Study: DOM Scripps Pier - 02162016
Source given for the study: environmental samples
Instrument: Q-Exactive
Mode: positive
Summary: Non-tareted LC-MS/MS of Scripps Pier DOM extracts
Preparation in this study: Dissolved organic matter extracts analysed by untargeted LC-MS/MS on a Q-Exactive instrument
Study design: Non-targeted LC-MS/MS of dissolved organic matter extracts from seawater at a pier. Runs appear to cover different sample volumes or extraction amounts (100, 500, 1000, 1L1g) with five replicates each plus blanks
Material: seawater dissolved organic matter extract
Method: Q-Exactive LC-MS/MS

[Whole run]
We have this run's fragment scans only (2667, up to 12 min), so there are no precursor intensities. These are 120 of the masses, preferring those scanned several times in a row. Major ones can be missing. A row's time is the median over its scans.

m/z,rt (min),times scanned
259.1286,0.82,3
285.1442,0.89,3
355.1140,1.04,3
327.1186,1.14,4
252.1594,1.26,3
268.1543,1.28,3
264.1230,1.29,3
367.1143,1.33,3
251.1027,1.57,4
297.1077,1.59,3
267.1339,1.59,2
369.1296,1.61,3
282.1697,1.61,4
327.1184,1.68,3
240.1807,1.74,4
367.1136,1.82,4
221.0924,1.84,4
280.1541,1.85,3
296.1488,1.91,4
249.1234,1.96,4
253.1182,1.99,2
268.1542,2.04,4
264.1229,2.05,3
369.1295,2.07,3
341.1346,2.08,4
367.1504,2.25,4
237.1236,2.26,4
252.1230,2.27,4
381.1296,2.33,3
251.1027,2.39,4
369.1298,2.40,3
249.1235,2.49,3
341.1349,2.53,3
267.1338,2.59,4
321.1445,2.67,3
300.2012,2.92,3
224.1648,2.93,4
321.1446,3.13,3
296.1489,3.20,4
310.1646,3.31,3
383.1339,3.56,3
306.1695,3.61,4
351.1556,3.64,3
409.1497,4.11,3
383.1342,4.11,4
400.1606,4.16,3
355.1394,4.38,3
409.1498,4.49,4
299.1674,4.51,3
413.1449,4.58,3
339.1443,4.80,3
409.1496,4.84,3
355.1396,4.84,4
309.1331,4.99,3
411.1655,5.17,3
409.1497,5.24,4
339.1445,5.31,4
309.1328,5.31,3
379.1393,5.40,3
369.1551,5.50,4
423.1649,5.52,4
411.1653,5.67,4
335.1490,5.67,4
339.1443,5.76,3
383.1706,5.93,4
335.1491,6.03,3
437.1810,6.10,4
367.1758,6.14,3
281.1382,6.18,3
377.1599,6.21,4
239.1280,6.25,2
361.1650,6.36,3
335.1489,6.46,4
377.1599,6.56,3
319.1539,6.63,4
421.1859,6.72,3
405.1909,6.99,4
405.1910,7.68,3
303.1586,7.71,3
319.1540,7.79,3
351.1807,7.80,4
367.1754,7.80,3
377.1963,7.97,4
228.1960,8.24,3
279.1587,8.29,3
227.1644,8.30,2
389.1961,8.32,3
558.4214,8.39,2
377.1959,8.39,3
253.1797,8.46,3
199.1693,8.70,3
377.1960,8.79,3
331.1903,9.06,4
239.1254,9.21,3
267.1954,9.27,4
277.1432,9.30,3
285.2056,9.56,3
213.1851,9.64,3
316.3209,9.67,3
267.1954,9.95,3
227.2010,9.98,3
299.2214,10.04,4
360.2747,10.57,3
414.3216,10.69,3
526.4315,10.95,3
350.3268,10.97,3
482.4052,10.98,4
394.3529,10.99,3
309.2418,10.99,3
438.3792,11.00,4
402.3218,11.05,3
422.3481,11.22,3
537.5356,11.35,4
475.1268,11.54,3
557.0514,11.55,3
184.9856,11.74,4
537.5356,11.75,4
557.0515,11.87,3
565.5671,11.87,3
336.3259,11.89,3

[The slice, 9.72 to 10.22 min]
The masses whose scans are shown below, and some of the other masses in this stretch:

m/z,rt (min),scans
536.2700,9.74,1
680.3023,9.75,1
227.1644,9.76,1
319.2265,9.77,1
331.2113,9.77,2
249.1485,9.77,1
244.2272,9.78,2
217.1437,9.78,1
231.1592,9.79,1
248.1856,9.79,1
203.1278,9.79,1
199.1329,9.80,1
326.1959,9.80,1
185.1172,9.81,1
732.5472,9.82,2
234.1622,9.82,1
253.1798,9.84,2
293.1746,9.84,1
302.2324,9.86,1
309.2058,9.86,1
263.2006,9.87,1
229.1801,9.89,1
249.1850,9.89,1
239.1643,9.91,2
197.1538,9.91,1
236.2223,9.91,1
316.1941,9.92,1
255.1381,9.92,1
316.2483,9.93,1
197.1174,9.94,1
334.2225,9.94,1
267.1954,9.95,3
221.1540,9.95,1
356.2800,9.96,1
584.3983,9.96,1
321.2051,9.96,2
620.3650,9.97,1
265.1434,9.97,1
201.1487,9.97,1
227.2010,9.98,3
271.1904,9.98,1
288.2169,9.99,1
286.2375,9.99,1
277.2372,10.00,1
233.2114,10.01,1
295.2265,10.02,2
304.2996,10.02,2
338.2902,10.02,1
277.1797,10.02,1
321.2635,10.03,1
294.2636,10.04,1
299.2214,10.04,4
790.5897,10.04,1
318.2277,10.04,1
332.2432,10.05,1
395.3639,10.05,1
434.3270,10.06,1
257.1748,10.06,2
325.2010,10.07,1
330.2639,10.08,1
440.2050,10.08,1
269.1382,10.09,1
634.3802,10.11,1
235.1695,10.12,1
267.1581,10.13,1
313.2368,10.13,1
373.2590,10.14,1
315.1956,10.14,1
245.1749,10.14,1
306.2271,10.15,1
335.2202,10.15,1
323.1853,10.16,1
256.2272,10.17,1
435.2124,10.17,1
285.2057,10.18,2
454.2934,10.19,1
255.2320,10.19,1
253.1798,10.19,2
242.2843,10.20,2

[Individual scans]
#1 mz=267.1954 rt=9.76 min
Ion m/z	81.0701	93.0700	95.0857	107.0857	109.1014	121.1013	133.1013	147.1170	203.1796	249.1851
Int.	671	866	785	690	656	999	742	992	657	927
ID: The ion is C16H27O3+.
Peak formulas, by exact mass:
- 249.1851 = C16H25O2+ (H2O lost)
- 203.1796 = C15H23+ (CH2O2 + H2O lost)
- 147.1170 = C11H15+
- 133.1013 = C10H13+
- 121.1013 = C9H13+
- 109.1014 = C8H13+
- 107.0857 = C8H11+
- 95.0857 = C7H11+
- 93.0700 = C7H9+
- 81.0701 = C6H9+

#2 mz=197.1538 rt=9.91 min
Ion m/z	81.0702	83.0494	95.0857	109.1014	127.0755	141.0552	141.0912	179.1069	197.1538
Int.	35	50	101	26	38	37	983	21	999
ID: The ion is C12H21O2+.
Peak formulas, by exact mass:
- 197.1538 = C12H21O2+ (precursor)
- 141.0912 = C8H13O2+ (C4H8 lost)
- 95.0857 = C7H11+
- 83.0494 = C5H7O+

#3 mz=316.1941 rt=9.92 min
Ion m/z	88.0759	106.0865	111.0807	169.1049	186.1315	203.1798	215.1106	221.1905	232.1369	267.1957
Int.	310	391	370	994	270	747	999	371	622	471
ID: Ion C16H30NO3S+, likely [M+H]+ of C16H29NO3S; structure open.
Peak formulas, by exact mass:
- 267.1957 = C16H27O3+ (H3NS lost)
- 232.1369 = C11H22NO2S+ (C5H8O lost)
- 221.1905 = C15H25O+ (CH5NO2S lost)
- 215.1106 = C11H19O2S+
- 203.1798 = C15H23+
- 186.1315 = C10H20NS+
- 169.1049 = C10H17S+
- 111.0807 = C7H11O+
- 106.0865 = C4H12NO2+
- 88.0759 = C4H10NO+

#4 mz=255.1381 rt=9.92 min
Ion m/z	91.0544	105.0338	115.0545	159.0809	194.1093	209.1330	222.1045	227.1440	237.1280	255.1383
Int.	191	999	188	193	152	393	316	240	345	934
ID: The ion is C17H19O2+.
Peak formulas, by exact mass:
- 255.1383 = C17H19O2+ (precursor)
- 237.1280 = C17H17O+ (H2O lost)
- 227.1440 = C16H19O+ (CO lost)
- 222.1045 = C16H14O+•
- 209.1330 = C16H17+ (CH2O2 lost)
- 194.1093 = C15H14+•
- 159.0809 = C11H11O+ (C6H8O lost)
- 115.0545 = C9H7+
- 105.0338 = C7H5O+
- 91.0544 = C7H7+

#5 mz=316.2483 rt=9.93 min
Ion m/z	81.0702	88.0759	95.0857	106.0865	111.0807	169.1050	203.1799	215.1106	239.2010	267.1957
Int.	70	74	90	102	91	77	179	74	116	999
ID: The ion is C17H34NO4+.
Peak formulas, by exact mass:
- 267.1957 = C16H27O3+
- 239.2010 = C15H27O2+ (C2H7NO2 lost)
- 203.1799 = C15H23+
- 111.0807 = C7H11O+
- 95.0857 = C7H11+
- 81.0702 = C6H9+

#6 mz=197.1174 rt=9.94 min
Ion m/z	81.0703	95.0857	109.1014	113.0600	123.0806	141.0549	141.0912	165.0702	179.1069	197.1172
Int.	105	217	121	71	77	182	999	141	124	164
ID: The ion is C11H17O3+.
Peak formulas, by exact mass:
- 197.1172 = C11H17O3+ (precursor)
- 179.1069 = C11H15O2+ (H2O lost)
- 141.0912 = C8H13O2+ (C3H4O lost)
- 141.0549 = C7H9O3+ (C4H8 lost)
- 123.0806 = C8H11O+ (C3H6O2 lost)
- 113.0600 = C6H9O2+ (C5H8O lost)
- 109.1014 = C8H13+ (C3H4O3 lost)
- 95.0857 = C7H11+
- 81.0703 = C6H9+

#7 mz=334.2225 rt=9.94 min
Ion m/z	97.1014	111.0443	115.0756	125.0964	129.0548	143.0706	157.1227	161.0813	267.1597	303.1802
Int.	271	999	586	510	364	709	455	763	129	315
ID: Ion C16H32NO6+, likely [M+NH4]+ of C16H28O6; structure open. Class: Fatty Acyls.
Peak formulas, by exact mass:
- 303.1802 = C15H27O6+ (CH5N lost)
- 267.1597 = C15H23O4+
- 161.0813 = C7H13O4+
- 157.1227 = C9H17O2+
- 143.0706 = C7H11O3+
- 129.0548 = C6H9O3+
- 125.0964 = C8H13O+
- 115.0756 = C6H11O2+
- 111.0443 = C6H7O2+
- 97.1014 = C7H13+

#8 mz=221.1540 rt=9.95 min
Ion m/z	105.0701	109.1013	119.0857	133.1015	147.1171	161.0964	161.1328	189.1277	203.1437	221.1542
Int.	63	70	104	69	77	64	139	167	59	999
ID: The ion is C14H21O2+.
Peak formulas, by exact mass:
- 221.1542 = C14H21O2+ (precursor)
- 203.1437 = C14H19O+ (H2O lost)
- 189.1277 = C13H17O+ (CH4O lost)
- 161.1328 = C12H17+ (C2H4O2 lost)
- 161.0964 = C11H13O+ (C3H8O lost)
- 147.1171 = C11H15+ (C3H6O2 lost)
- 133.1015 = C10H13+ (C4H8O2 lost)
- 119.0857 = C9H11+
- 109.1013 = C8H13+
- 105.0701 = C8H9+

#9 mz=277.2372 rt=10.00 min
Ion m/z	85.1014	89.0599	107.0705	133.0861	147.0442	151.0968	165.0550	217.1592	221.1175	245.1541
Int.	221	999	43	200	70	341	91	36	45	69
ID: Tentatively 2-[2-(2-nonoxyethoxy)ethoxy]ethanol, CCCCCCCCCOCCOCCOCCO (C15H32O4, [M+H]+). Class: Organooxygen compounds.
Possible structures for C15H32O4 [M+H]+ (probability):
- 2-[2-(2-nonoxyethoxy)ethoxy]ethanol, CCCCCCCCCOCCOCCOCCO: 0.59
- not listed: 0.41
Peak formulas, by exact mass:
- 151.0968 = C6H15O4+
- 107.0705 = C4H11O3+
- 85.1014 = C6H13+

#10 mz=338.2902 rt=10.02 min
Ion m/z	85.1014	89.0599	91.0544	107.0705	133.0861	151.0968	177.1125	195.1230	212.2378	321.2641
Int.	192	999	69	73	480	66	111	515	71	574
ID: Ion C17H40NO5+, likely [M+NH4]+ of C17H36O5; structure open. Class: Organooxygen compounds.
Possible structures for C17H36O5 [M+NH4]+ (probability):
- 2-[2-[2-(2-nonoxyethoxy)ethoxy]ethoxy]ethanol, CCCCCCCCCOCCOCCOCCOCCO: 0.34
- 2-[2-[2-[2-(7-methyloctoxy)ethoxy]ethoxy]ethoxy]ethanol, CC(C)CCCCCCOCCOCCOCCOCCO: 0.06
- not listed: 0.60
Peak formulas, by exact mass:
- 321.2641 = C17H37O5+ (NH3 lost)
- 212.2378 = C14H30N+
- 195.1230 = C8H19O5+
- 151.0968 = C6H15O4+
- 107.0705 = C4H11O3+
- 91.0544 = C7H7+
- 85.1014 = C6H13+

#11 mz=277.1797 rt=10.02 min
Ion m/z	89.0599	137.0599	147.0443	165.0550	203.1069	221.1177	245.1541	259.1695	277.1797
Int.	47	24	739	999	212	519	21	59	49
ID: The ion is C17H25O3+. Class: Cinnamic acids and derivatives.
Peak formulas, by exact mass:
- 277.1797 = C17H25O3+ (precursor)
- 259.1695 = C17H23O2+ (H2O lost)
- 221.1177 = C13H17O3+ (C4H8 lost)
- 203.1069 = C13H15O2+ (C4H10O lost)
- 165.0550 = C9H9O3+
- 147.0443 = C9H7O2+

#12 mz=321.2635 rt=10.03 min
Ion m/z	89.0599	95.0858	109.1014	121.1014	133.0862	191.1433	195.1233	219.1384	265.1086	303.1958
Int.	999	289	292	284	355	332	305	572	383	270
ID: Elutes with scan 10, and the two masses fit one molecule, C17H36O5, as [M+NH4]+ there and [M+H]+ here. The ion is then C17H37O5+.
Peak formulas, by exact mass:
- 195.1233 = C8H19O5+
- 121.1014 = C9H13+
- 109.1014 = C8H13+
- 95.0858 = C7H11+

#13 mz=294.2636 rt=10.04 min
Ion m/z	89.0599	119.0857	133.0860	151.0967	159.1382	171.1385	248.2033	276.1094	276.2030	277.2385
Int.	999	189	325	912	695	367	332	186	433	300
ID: Elutes with scan 9, and together they fit one molecule, C15H32O4, as [M+H]+ there and [M+NH4]+ here. That would make the ion C15H36NO4+.
Possible structures for C15H32O4 [M+NH4]+ (probability):
- 2-[2-(2-nonoxyethoxy)ethoxy]ethanol, CCCCCCCCCOCCOCCOCCO: 0.15
- not listed: 0.85
Peak formulas, by exact mass:
- 277.2385 = C15H33O4+ (NH3 lost)
- 159.1382 = C9H19O2+
- 151.0967 = C6H15O4+
- 119.0857 = C9H11+

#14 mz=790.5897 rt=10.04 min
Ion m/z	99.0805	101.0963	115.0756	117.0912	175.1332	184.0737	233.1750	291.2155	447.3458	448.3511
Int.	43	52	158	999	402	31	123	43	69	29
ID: Likely CC(O)COC(C)COC(C)COC(C)COC(C)COC(C)COC(C)COC(C)COC(C)COC(C)COC(C)COC(C)COC(C)CO (C39H80O14, [M+NH4]+). Class: Organooxygen compounds.
Possible structures for C39H80O14 [M+NH4]+ (probability):
- CC(O)COC(C)COC(C)COC(C)COC(C)COC(C)COC(C)COC(C)COC(C)COC(C)COC(C)COC(C)COC(C)CO: 0.76
- not listed: 0.24
Peak formulas, by exact mass:
- 233.1750 = C12H25O4+
- 175.1332 = C9H19O3+
- 117.0912 = C6H13O2+
- 115.0756 = C6H11O2+
- 101.0963 = C6H13O+
- 99.0805 = C6H11O+

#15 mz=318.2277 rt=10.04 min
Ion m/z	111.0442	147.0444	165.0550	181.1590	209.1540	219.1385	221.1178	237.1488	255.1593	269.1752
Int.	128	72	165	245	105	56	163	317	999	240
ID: Ion C16H32NO5+, likely [M+NH4]+ of C16H28O5; structure open.
Peak formulas, by exact mass:
- 269.1752 = C15H25O4+
- 255.1593 = C14H23O4+
- 237.1488 = C14H21O3+
- 219.1385 = C14H19O2+
- 209.1540 = C13H21O2+
- 181.1590 = C12H21O+
- 165.0550 = C9H9O3+
- 147.0444 = C9H7O2+
- 111.0442 = C6H7O2+

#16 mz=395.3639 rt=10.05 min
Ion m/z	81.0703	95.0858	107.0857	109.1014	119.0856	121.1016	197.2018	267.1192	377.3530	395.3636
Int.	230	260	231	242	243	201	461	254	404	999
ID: Best ion formula, uncertain: C24H47N2O2+.
Peak formulas, by exact mass:
- 395.3636 = C24H47N2O2+ (precursor)
- 377.3530 = C24H45N2O+ (H2O lost)
- 197.2018 = C12H25N2+
- 121.1016 = C9H13+
- 119.0856 = C9H11+
- 109.1014 = C8H13+
- 107.0857 = C8H11+
- 95.0858 = C7H11+
- 81.0703 = C6H9+

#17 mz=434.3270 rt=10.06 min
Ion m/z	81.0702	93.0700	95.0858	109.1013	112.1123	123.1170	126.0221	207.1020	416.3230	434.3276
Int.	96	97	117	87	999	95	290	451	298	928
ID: The ion is C26H44NO4+.
Peak formulas, by exact mass:
- 434.3276 = C26H44NO4+ (precursor)
- 207.1020 = C12H15O3+
- 123.1170 = C9H15+
- 112.1123 = C7H14N+
- 109.1013 = C8H13+
- 95.0858 = C7H11+
- 93.0700 = C7H9+
- 81.0702 = C6H9+

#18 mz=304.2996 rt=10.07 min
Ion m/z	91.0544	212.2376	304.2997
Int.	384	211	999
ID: [M]+ of C21H38N: Benzododecinium, CCCCCCCCCCCC[N+](C)(C)Cc1ccccc1, or an isomer much like it. Class: Benzene and substituted derivatives.
Peak formulas, by exact mass:
- 304.2997 = C21H38N+ (precursor)
- 212.2376 = C14H30N+ (C7H8 lost)
- 91.0544 = C7H7+

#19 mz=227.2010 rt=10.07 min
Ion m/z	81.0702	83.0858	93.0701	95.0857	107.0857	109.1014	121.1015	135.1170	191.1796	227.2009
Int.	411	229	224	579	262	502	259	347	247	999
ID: The ion is C14H27O2+.
Peak formulas, by exact mass:
- 227.2009 = C14H27O2+ (precursor)
- 191.1796 = C14H23+ (2 H2O lost)
- 121.1015 = C9H13+
- 109.1014 = C8H13+
- 107.0857 = C8H11+
- 95.0857 = C7H11+
- 93.0701 = C7H9+
- 83.0858 = C6H11+
- 81.0702 = C6H9+

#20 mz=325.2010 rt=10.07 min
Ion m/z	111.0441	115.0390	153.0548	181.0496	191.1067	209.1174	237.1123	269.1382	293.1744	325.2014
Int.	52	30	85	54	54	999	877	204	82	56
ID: Ion C18H29O5+, likely [M+H]+ of C18H28O5; structure open.
Peak formulas, by exact mass:
- 325.2014 = C18H29O5+ (precursor)
- 293.1744 = C17H25O4+ (CH4O lost)
- 269.1382 = C14H21O5+ (C4H8 lost)
- 237.1123 = C13H17O4+ (C5H12O lost)
- 209.1174 = C12H17O3+
- 191.1067 = C12H15O2+
- 181.0496 = C9H9O4+
- 153.0548 = C8H9O3+
- 111.0441 = C6H7O2+

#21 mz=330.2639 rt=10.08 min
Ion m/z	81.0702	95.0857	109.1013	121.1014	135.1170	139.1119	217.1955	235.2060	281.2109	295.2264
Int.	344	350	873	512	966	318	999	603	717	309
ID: The ion is C18H36NO4+.
Peak formulas, by exact mass:
- 295.2264 = C18H31O3+ (H2O + NH3 lost)
- 281.2109 = C17H29O3+
- 235.2060 = C16H27O+
- 217.1955 = C16H25+
- 139.1119 = C9H15O+
- 135.1170 = C10H15+
- 121.1014 = C9H13+
- 109.1013 = C8H13+
- 95.0857 = C7H11+
- 81.0702 = C6H9+

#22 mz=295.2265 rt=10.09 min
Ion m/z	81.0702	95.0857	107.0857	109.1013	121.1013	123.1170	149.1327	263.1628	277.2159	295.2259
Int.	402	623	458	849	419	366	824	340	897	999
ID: The ion is C18H31O3+.
Peak formulas, by exact mass:
- 295.2259 = C18H31O3+ (precursor)
- 277.2159 = C18H29O2+ (H2O lost)
- 149.1327 = C11H17+
- 123.1170 = C9H15+
- 121.1013 = C9H13+
- 109.1013 = C8H13+
- 107.0857 = C8H11+
- 95.0857 = C7H11+
- 81.0702 = C6H9+

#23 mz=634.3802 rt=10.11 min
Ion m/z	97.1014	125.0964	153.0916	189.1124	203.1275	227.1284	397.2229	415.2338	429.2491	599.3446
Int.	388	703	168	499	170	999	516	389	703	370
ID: Ion C31H56NO12+, likely [M+NH4]+ of C31H52O12; structure open.
Peak formulas, by exact mass:
- 599.3446 = C31H51O11+ (H2O + NH3 lost)
- 429.2491 = C22H37O8+
- 415.2338 = C21H35O8+
- 397.2229 = C21H33O7+
- 227.1284 = C12H19O4+
- 203.1275 = C10H19O4+
- 189.1124 = C9H17O4+
- 153.0916 = C9H13O2+
- 125.0964 = C8H13O+
- 97.1014 = C7H13+

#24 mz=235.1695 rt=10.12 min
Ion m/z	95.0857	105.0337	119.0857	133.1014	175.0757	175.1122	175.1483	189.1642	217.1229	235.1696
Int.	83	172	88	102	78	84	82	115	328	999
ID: The ion is C15H23O2+.
Peak formulas, by exact mass:
- 235.1696 = C15H23O2+ (precursor)
- 189.1642 = C14H21+ (CH2O2 lost)
- 175.1483 = C13H19+ (C2H4O2 lost)
- 175.1122 = C12H15O+ (C3H8O lost)
- 133.1014 = C10H13+
- 119.0857 = C9H11+
- 105.0337 = C7H5O+
- 95.0857 = C7H11+

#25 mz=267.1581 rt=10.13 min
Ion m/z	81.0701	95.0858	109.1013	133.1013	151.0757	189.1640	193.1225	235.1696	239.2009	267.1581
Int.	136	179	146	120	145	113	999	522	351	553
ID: Ion C13H24NaO4+, likely [M+Na]+ of C13H24O4; structure open. This ion alone may not settle the call.
Peak formulas, by exact mass:
- 267.1581 = C13H24NaO4+ (precursor)
- 193.1225 = C12H17O2+
- 133.1013 = C10H13+
- 109.1013 = C8H13+
- 95.0858 = C7H11+
- 81.0701 = C6H9+

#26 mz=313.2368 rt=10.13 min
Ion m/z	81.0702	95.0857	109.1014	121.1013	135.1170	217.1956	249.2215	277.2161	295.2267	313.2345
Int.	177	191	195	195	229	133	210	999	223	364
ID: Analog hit: FA 18:2;O3 | [M+H-H2O]+ | delta +2.0157 | +H2. (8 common, 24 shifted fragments) Ion formula C18H33O4+. Suggests two more hydrogens (a reduced form). The link is tentative.
Peak formulas, by exact mass:
- 313.2345 = C18H33O4+ (precursor)
- 295.2267 = C18H31O3+ (H2O lost)
- 277.2161 = C18H29O2+ (2 H2O lost)
- 135.1170 = C10H15+
- 121.1013 = C9H13+
- 109.1014 = C8H13+
- 95.0857 = C7H11+
- 81.0702 = C6H9+

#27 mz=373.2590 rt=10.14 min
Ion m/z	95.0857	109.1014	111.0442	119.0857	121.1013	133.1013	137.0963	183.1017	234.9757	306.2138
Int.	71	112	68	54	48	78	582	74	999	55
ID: Best ion formula, uncertain: C20H37O6+. Some main peaks are unassigned, so the spectrum may be mixed.

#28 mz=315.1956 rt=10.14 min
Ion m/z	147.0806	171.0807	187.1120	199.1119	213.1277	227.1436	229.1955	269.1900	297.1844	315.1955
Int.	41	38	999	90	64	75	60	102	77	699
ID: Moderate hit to 1,4a-dimethyl-9-oxo-7-propan-2-yl-3,4,10,10a-tetrahydro-2H-phenanthrene-1-carboxylic acid, c1cc2c(cc1C(C)C)C(=O)CC1C(C)(C(=O)O)CCCC21C; C20H26O3 as [M+H]+. The formula is firmer than the structure.
Peak formulas, by exact mass:
- 315.1955 = C20H27O3+ (precursor)
- 269.1900 = C19H25O+ (CH2O2 lost)
- 227.1436 = C16H19O+ (C4H8O2 lost)
- 213.1277 = C15H17O+
- 199.1119 = C14H15O+
- 187.1120 = C13H15O+
- 171.0807 = C12H11O+
- 147.0806 = C10H11O+

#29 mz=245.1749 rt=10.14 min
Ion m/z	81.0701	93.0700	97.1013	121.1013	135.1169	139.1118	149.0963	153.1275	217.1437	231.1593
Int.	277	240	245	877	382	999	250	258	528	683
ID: Ion C13H25O4+, likely [M+H]+ of C13H24O4; structure open.
Peak formulas, by exact mass:
- 231.1593 = C12H23O4+ (CH2 lost)
- 217.1437 = C11H21O4+ (C2H4 lost)
- 153.1275 = C10H17O+ (C3H8O3 lost)
- 149.0963 = C10H13O+
- 139.1118 = C9H15O+
- 135.1169 = C10H15+
- 121.1013 = C9H13+
- 97.1013 = C7H13+
- 93.0700 = C7H9+
- 81.0701 = C6H9+

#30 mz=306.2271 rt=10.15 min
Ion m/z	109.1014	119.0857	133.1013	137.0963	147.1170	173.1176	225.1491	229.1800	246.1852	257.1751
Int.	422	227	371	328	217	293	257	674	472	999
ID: Best ion formula, uncertain: C15H32NO5+. This ion alone may not settle the call.
Peak formulas, by exact mass:
- 257.1751 = C14H25O4+
- 229.1800 = C13H25O3+ (C2H7NO2 lost)
- 225.1491 = C13H21O3+
- 173.1176 = C9H17O3+
- 147.1170 = C11H15+
- 137.0963 = C9H13O+
- 133.1013 = C10H13+
- 119.0857 = C9H11+
- 109.1014 = C8H13+

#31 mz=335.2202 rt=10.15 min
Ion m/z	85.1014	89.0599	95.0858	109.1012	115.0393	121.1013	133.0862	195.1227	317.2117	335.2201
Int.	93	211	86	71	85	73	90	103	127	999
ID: Best ion formula, uncertain: C18H32NaO4+. This ion alone may not settle the call.
Peak formulas, by exact mass:
- 335.2201 = C18H32NaO4+ (precursor)
- 121.1013 = C9H13+
- 115.0393 = C5H7O3+
- 109.1012 = C8H13+
- 95.0858 = C7H11+
- 85.1014 = C6H13+

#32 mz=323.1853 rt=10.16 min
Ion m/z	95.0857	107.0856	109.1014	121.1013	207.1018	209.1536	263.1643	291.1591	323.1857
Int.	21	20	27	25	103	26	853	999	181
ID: The ion is C18H27O5+.
Peak formulas, by exact mass:
- 323.1857 = C18H27O5+ (precursor)
- 291.1591 = C17H23O4+ (CH4O lost)
- 263.1643 = C16H23O3+ (C2H4O2 lost)
- 207.1018 = C12H15O3+

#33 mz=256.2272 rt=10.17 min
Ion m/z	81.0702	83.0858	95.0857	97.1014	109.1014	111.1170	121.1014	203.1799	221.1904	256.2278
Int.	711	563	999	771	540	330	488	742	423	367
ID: The ion is C15H30NO2+.
Peak formulas, by exact mass:
- 256.2278 = C15H30NO2+ (precursor)
- 221.1904 = C15H25O+ (H2O + NH3 lost)
- 203.1799 = C15H23+ (2 H2O + NH3 lost)
- 121.1014 = C9H13+
- 111.1170 = C8H15+
- 109.1014 = C8H13+
- 97.1014 = C7H13+
- 95.0857 = C7H11+
- 83.0858 = C6H11+
- 81.0702 = C6H9+

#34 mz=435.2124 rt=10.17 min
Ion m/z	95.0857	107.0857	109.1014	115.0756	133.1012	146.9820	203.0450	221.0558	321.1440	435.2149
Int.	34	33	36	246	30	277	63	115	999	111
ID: Ion C18H37NaO8P+, likely [M+Na]+ of C18H37O8P; structure open. Class: Organic phosphoric acids and derivatives.
Possible structures for C18H37O8P [M+Na]+ (probability):
- bis(2-butoxyethyl) 2-(4-oxobutoxy)ethyl phosphate, CCCCOCCOP(=O)(OCCOCCCC)OCCOCCCC=O: 0.11
- CCCCOCCOP(=O)(OCCOCCCC)OCCOC(=O)CCC (in silico): 0.08
- CCCCOCCOP(=O)(OCCOCCCC)OCCOC(=O)C(C)C (in silico): 0.03
- not listed: 0.78
Peak formulas, by exact mass:
- 435.2149 = C18H37NaO8P+ (precursor)
- 321.1440 = C12H27NaO6P+
- 221.0558 = C6H15NaO5P+
- 203.0450 = C6H13NaO4P+
- 146.9820 = C2H5NaO4P+
- 115.0756 = C6H11O2+

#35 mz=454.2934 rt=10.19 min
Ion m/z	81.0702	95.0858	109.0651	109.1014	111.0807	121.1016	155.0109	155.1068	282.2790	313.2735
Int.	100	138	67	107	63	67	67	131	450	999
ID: LPE 16:0, C21H44NO7P, [M+H]+; lysophosphatidylethanolamine by its class-specific fragments. Branching and the place of the chain on the backbone are not determined.
Peak formulas, by exact mass:
- 313.2735 = C19H37O3+
- 282.2790 = C18H36NO+
- 155.1068 = C9H15O2+
- 155.0109 = C3H8O5P+
- 121.1016 = C9H13+
- 111.0807 = C7H11O+
- 109.1014 = C8H13+
- 109.0651 = C7H9O+
- 95.0858 = C7H11+
- 81.0702 = C6H9+

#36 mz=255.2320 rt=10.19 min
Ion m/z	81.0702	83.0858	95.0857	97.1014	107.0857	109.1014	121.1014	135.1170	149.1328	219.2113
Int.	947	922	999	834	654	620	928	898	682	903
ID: The ion is C16H31O2+. Class: Fatty Acyls.
Peak formulas, by exact mass:
- 219.2113 = C16H27+ (2 H2O lost)
- 135.1170 = C10H15+
- 121.1014 = C9H13+
- 109.1014 = C8H13+
- 107.0857 = C8H11+
- 97.1014 = C7H13+
- 95.0857 = C7H11+
- 83.0858 = C6H11+
- 81.0702 = C6H9+

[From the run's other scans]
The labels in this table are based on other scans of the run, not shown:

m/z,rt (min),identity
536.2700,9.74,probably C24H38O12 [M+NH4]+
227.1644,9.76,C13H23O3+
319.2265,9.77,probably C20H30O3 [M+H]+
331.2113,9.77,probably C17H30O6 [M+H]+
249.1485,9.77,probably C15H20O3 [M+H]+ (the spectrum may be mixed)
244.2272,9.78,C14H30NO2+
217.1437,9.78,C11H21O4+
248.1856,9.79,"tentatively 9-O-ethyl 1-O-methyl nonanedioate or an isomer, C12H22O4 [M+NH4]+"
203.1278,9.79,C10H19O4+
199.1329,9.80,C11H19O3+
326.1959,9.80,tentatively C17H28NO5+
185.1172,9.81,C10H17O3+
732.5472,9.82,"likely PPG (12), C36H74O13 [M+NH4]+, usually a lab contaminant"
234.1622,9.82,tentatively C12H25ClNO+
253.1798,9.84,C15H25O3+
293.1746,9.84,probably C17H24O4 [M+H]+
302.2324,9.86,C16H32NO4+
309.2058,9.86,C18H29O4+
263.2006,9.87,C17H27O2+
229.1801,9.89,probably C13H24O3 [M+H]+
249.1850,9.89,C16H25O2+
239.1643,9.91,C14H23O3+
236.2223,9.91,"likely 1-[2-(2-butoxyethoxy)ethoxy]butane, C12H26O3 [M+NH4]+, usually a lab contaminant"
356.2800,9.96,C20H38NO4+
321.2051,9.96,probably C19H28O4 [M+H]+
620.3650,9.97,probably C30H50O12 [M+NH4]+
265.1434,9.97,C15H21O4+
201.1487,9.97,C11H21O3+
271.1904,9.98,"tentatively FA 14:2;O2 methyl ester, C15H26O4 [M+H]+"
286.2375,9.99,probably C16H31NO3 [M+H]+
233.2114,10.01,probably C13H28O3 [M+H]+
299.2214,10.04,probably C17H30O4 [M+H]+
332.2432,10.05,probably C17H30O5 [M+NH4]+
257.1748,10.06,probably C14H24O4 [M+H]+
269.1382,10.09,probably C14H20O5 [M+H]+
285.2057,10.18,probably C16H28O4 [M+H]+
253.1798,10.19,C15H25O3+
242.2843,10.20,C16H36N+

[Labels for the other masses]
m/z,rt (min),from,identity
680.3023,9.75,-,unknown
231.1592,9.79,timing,probably [M+H]+ of the molecule that gives 248.1856 (tentatively 9-O-ethyl 1-O-methyl nonanedioate or an isomer)
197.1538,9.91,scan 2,C12H21O2+
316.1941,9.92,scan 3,probably C16H29NO3S [M+H]+
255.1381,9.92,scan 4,C17H19O2+
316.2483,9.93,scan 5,C17H34NO4+
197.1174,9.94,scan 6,C11H17O3+
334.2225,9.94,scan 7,probably C16H28O6 [M+NH4]+
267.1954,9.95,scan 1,C16H27O3+
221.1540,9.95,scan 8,C14H21O2+
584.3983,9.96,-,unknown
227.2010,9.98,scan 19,C14H27O2+
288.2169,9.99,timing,probably [M+NH4]+ of the molecule that gives 271.1904 (tentatively FA 14:2;O2 methyl ester)
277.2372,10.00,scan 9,"tentatively 2-[2-(2-nonoxyethoxy)ethoxy]ethanol, C15H32O4 [M+H]+, usually a lab contaminant"
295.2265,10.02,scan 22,C18H31O3+
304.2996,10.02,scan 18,"Benzododecinium or an isomer, C21H38N [M]+, usually a lab contaminant"
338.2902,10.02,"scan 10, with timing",probably [M+NH4]+ of the molecule that gives 321.2635 (C17H36O5)
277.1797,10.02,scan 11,C17H25O3+
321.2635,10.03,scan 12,probably C17H36O5 [M+H]+
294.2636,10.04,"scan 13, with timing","probably [M+NH4]+ of the molecule that gives 277.2372 (tentatively 2-[2-(2-nonoxyethoxy)ethoxy]ethanol), usually a lab contaminant"
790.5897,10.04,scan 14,"likely CC(O)COC(C)COC(C)COC(C)COC(C)COC(C)COC(C)COC(C)COC(C)COC(C)COC(C)COC(C)COC(C)CO, C39H80O14 [M+NH4]+, usually a lab contaminant"
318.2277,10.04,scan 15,probably C16H28O5 [M+NH4]+
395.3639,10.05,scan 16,tentatively C24H47N2O2+
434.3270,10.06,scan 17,C26H44NO4+
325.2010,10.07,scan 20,probably C18H28O5 [M+H]+
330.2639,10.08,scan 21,C18H36NO4+
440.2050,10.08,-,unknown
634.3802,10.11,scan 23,probably C31H52O12 [M+NH4]+
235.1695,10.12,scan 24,C15H23O2+
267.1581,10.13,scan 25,probably C13H24O4 [M+Na]+
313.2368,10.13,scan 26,C18H33O4+
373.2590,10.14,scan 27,tentatively C20H37O6+ (the spectrum may be mixed)
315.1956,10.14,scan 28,"tentatively 1,4a-dimethyl-9-oxo-7-propan-2-yl-3,4,10,10a-tetrahydro-2H-phenanthrene-1-carboxylic acid or an isomer, C20H26O3 [M+H]+"
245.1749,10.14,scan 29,probably C13H24O4 [M+H]+
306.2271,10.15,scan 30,tentatively C15H32NO5+
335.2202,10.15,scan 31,tentatively C18H32NaO4+
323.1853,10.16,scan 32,C18H27O5+
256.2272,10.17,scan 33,C15H30NO2+
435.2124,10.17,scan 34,probably C18H37O8P [M+Na]+
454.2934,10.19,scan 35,"LPE 16:0, C21H44NO7P [M+H]+"
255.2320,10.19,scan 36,C16H31O2+

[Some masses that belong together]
- At 9.79 min, 2 masses probably come from one molecule, tentatively 9-O-ethyl 1-O-methyl nonanedioate or an isomer (C12H22O4): 248.1856 [M+NH4]+ and 231.1592 [M+H]+.
- At 9.98 min, 2 masses probably come from one molecule, tentatively FA 14:2;O2 methyl ester (C15H26O4): 271.1904 [M+H]+ and 288.2169 [M+NH4]+.
- At 10.00 min, 2 masses probably come from one molecule, tentatively 2-[2-(2-nonoxyethoxy)ethoxy]ethanol (C15H32O4), usually a lab contaminant: 277.2372 [M+H]+ and 294.2636 [M+NH4]+.
- At 10.03 min, 2 masses probably come from one molecule, C17H36O5: 321.2635 [M+H]+ and 338.2902 [M+NH4]+.